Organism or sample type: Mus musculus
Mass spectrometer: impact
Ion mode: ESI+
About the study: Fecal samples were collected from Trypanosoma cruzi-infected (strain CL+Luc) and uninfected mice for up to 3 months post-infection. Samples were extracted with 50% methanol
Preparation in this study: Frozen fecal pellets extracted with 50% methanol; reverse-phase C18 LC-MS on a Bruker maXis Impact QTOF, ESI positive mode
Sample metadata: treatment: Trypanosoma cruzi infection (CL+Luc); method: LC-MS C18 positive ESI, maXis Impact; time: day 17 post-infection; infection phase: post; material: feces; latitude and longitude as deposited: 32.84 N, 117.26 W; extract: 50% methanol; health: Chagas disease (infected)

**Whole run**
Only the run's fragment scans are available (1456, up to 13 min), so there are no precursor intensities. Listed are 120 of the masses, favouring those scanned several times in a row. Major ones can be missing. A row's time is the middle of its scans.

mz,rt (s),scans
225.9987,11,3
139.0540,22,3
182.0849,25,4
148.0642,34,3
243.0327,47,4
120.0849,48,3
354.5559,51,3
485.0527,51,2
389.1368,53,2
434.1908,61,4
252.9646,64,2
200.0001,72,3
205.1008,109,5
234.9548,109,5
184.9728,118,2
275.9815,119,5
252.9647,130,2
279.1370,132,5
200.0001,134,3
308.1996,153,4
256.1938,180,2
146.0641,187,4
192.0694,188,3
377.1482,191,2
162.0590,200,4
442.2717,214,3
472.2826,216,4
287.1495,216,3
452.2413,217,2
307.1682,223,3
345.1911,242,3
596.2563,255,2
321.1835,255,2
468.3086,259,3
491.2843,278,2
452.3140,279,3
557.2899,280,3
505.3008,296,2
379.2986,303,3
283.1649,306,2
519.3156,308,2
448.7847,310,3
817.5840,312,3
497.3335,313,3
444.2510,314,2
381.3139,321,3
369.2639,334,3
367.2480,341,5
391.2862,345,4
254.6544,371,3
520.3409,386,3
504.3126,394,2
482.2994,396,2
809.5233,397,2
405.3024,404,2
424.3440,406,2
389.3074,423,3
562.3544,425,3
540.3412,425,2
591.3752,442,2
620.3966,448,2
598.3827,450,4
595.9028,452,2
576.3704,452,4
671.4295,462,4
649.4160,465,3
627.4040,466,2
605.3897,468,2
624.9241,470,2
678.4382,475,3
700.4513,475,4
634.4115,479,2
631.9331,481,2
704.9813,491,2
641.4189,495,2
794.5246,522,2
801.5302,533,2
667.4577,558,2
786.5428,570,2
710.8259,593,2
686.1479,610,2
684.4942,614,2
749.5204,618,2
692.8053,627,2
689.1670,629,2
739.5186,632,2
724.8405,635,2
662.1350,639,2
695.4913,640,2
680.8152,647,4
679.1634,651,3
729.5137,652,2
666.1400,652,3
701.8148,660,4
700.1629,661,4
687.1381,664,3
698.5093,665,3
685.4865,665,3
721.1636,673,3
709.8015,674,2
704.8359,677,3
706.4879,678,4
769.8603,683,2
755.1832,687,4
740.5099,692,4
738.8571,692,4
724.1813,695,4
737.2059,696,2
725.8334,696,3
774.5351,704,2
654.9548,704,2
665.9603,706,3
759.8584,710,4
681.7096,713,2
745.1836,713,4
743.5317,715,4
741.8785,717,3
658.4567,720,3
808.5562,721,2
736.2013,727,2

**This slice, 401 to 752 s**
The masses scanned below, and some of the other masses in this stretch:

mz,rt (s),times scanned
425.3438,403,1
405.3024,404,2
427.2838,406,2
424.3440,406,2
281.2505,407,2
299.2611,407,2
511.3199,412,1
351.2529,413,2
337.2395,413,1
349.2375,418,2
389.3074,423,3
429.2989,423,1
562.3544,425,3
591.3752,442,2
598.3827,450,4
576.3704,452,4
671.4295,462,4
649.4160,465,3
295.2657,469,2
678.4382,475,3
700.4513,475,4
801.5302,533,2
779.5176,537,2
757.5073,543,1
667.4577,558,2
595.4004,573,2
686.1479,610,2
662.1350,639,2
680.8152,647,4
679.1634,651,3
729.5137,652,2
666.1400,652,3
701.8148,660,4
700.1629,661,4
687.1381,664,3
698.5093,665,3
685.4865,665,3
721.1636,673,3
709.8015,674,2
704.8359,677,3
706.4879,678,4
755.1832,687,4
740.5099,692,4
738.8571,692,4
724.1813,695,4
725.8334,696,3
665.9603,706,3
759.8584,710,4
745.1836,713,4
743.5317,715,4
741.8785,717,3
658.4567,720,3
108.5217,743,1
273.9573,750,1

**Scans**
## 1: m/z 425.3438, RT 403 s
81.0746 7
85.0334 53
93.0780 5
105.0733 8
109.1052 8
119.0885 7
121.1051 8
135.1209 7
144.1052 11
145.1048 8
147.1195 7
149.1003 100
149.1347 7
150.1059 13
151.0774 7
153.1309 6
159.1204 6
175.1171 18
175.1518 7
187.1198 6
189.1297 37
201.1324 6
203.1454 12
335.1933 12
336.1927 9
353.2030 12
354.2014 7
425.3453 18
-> Ion formula probably C29H45O2+. Some main peaks are unassigned, so the spectrum may be mixed.

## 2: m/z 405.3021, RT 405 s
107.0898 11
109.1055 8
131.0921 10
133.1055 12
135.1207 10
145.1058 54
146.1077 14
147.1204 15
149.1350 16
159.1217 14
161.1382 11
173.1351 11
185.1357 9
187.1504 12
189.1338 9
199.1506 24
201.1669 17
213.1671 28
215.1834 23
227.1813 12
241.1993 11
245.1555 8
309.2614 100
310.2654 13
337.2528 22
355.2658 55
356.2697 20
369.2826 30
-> Composition C25H41O4+; not identified further. A better scan would help confirm this.

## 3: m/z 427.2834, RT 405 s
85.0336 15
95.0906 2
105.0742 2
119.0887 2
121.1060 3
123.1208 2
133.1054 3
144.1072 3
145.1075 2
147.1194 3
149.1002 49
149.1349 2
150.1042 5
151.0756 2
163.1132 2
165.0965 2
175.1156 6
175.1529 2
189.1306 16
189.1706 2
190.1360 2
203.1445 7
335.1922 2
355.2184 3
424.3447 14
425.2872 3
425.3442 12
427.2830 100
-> Ion formula probably C25H40NaO4+. This ion alone may not settle the call. Some main peaks are unassigned, so the spectrum may be mixed.

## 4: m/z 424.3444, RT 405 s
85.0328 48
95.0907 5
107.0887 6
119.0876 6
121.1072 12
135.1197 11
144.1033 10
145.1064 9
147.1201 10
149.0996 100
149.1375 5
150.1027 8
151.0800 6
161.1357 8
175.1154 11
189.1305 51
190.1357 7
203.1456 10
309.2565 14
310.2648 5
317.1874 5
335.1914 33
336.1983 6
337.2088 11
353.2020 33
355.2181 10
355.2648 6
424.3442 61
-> Ion formula probably C25H46NO4+. A better scan would help confirm this. Some main peaks are unassigned, so the spectrum may be mixed.

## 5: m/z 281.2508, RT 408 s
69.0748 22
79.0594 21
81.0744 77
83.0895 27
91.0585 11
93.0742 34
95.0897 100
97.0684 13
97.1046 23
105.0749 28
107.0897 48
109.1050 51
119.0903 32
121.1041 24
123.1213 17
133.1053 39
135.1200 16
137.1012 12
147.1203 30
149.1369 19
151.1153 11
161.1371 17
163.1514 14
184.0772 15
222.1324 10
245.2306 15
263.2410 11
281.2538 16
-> Ion formula probably C18H33O2+. A better scan would help confirm this. Some main peaks are unassigned, so the spectrum may be mixed.

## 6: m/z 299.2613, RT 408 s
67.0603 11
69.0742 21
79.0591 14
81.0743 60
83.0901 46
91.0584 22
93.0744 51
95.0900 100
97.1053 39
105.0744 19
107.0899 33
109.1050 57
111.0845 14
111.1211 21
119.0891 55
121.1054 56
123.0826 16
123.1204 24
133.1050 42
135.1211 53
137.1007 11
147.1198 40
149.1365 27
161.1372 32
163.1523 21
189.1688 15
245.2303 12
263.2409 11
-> Composition C18H35O3+; not identified further. A better scan would help confirm this. Some main peaks are unassigned, so the spectrum may be mixed.

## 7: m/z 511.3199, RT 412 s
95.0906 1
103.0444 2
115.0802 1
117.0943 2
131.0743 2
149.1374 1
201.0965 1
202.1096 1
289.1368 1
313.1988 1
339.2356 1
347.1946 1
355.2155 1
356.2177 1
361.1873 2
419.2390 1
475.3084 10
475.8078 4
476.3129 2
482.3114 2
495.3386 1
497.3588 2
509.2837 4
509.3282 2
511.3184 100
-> Ion formula probably C26H49NaO6P+. This ion alone may not settle the call.

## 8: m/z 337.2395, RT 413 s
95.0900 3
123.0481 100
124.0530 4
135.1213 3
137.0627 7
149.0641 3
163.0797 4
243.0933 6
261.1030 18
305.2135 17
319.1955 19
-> Ion formula probably C20H33O4+. Some main peaks are unassigned, so the spectrum may be mixed.

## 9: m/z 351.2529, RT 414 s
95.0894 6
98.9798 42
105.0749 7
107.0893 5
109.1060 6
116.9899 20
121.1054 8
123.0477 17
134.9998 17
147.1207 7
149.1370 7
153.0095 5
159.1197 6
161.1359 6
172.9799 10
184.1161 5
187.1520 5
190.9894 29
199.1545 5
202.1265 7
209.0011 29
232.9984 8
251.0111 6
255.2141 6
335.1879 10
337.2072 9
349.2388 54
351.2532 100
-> Ion formula probably C19H36NaO4+. Some main peaks are unassigned, so the spectrum may be mixed.

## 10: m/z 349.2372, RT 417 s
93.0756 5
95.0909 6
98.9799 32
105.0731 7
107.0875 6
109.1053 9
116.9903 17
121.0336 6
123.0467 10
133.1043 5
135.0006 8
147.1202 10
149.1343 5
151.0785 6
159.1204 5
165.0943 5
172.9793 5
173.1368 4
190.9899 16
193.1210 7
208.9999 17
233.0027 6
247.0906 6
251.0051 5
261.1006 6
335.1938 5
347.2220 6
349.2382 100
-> Ion formula probably C21H33O4+. A better scan would help confirm this. Some main peaks are unassigned, so the spectrum may be mixed.

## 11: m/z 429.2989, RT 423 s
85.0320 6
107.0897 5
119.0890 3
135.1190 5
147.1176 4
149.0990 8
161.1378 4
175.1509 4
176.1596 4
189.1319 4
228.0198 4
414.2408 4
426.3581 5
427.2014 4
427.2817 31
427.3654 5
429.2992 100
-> Ion formula probably C25H42NaO4+. A better scan would help confirm this.

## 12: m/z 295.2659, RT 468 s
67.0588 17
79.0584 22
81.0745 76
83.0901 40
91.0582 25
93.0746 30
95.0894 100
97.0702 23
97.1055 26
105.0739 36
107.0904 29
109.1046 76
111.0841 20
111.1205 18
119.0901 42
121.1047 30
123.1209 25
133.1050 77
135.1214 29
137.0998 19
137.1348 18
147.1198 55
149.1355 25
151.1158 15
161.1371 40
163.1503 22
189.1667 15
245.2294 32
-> Ion formula probably C19H35O2+. Some main peaks are unassigned, so the spectrum may be mixed.

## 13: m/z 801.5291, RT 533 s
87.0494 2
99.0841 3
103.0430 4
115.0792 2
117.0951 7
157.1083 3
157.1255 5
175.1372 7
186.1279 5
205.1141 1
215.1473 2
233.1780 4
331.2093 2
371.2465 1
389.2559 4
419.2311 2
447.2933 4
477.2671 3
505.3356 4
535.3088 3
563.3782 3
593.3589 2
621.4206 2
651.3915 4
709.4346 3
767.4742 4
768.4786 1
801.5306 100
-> Unknown.

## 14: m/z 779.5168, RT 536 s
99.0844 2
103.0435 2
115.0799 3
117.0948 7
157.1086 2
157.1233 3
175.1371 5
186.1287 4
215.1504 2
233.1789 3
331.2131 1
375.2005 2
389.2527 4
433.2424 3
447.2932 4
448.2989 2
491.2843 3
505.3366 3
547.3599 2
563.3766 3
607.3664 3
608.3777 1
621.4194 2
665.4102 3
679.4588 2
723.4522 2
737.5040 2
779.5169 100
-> Losses from the precursor: C2H2O to 737.5040, C4H8 to 723.4522.

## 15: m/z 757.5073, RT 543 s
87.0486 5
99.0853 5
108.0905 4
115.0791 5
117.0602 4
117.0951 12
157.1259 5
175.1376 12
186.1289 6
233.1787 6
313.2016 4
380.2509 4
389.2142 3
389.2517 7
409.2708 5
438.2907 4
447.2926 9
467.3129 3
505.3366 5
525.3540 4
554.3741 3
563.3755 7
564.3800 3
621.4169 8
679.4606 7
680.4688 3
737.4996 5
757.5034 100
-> Losses from the precursor: HF to 737.4996, C6H6 to 679.4606.

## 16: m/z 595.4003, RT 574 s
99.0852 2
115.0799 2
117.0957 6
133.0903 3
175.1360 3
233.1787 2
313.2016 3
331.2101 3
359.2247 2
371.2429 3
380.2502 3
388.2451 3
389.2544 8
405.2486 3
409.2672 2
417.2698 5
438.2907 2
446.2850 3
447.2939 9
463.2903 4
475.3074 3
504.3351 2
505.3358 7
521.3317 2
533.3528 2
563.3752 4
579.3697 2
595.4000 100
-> Losses from the precursor: CH4O to 563.3752, C3H9NO2 to 504.3351.

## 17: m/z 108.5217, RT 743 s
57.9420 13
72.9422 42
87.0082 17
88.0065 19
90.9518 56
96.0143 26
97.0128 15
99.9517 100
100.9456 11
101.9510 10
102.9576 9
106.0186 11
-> Reads as inorganic or metal-containing ion. (p = 0.80)

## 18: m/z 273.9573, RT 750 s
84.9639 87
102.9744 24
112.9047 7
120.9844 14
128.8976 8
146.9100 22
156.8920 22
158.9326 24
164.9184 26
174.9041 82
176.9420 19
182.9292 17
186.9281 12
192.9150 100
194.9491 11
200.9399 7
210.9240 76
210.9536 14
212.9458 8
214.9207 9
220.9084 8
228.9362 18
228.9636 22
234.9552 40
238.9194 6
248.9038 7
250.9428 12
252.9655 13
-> Reads as inorganic or metal-containing ion. (p = 0.80)

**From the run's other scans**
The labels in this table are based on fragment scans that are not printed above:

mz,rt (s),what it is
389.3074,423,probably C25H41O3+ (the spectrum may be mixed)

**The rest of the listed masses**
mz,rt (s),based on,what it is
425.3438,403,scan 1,tentatively C29H45O2+ (the spectrum may be mixed)
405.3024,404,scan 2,probably C25H41O4+
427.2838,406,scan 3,tentatively C25H40NaO4+ (the spectrum may be mixed)
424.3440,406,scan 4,tentatively C25H46NO4+ (the spectrum may be mixed)
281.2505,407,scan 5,tentatively C18H33O2+ (the spectrum may be mixed)
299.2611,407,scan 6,probably C18H35O3+ (the spectrum may be mixed)
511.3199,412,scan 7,tentatively C26H49NaO6P+
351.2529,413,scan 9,tentatively C19H36NaO4+ (the spectrum may be mixed)
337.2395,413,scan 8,tentatively C20H33O4+ (the spectrum may be mixed)
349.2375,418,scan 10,tentatively C21H33O4+ (the spectrum may be mixed)
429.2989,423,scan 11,tentatively C25H42NaO4+
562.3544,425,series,"probably a PEG-type polymer or detergent, in a series with steps of C2H4O"
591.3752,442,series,"probably a PEG-type polymer or detergent, in a series with steps of C2H4O"
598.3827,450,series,"probably a PEG-type polymer or detergent, in a series with steps of C2H4O"
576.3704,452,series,"probably a PEG-type polymer or detergent, in a series with steps of C2H4O"
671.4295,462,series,"probably a PEG-type polymer or detergent, in a series with steps of C2H4O"
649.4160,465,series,"probably a PEG-type polymer or detergent, in a series with steps of C2H4O"
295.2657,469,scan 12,tentatively C19H35O2+ (the spectrum may be mixed)
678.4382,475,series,"probably a PEG-type polymer or detergent, in a series with steps of C2H4O"
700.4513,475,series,"probably a PEG-type polymer or detergent, in a series with steps of C2H4O"
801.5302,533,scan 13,unknown
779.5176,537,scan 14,unknown
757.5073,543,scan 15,unknown
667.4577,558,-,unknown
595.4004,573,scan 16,unknown
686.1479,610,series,"probably a PEG-type polymer or detergent, in a series with steps of C2H4O"
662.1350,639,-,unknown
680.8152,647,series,"probably a PEG-type polymer or detergent, in a series with steps of C2H4O"
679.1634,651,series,"probably a PEG-type polymer or detergent, in a series with steps of C2H4O"
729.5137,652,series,"probably a PEG-type polymer or detergent, in a series with steps of C2H4O"
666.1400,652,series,"probably a PEG-type polymer or detergent, in a series with steps of C2H4O"
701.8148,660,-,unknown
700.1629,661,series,"probably a PEG-type polymer or detergent, in a series with steps of C2H4O"
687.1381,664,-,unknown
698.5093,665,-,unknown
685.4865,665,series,"probably a PEG-type polymer or detergent, in a series with steps of C2H4O"
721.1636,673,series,"probably a PEG-type polymer or detergent, in a series with steps of C2H4O"
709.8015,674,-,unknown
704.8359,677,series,"probably a PEG-type polymer or detergent, in a series with steps of C2H4O"
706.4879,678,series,"probably a PEG-type polymer or detergent, in a series with steps of C2H4O"
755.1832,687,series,"probably a PEG-type polymer or detergent, in a series with steps of C2H4O"
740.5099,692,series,"probably a PEG-type polymer or detergent, in a series with steps of C2H4O"
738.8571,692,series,"probably a PEG-type polymer or detergent, in a series with steps of C2H4O"
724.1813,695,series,"probably a PEG-type polymer or detergent, in a series with steps of C2H4O"
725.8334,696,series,"probably a PEG-type polymer or detergent, in a series with steps of C2H4O"
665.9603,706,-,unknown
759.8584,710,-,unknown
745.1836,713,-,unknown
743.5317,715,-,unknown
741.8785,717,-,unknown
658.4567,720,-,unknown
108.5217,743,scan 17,probably an inorganic or metal-containing ion
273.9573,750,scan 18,probably an inorganic or metal-containing ion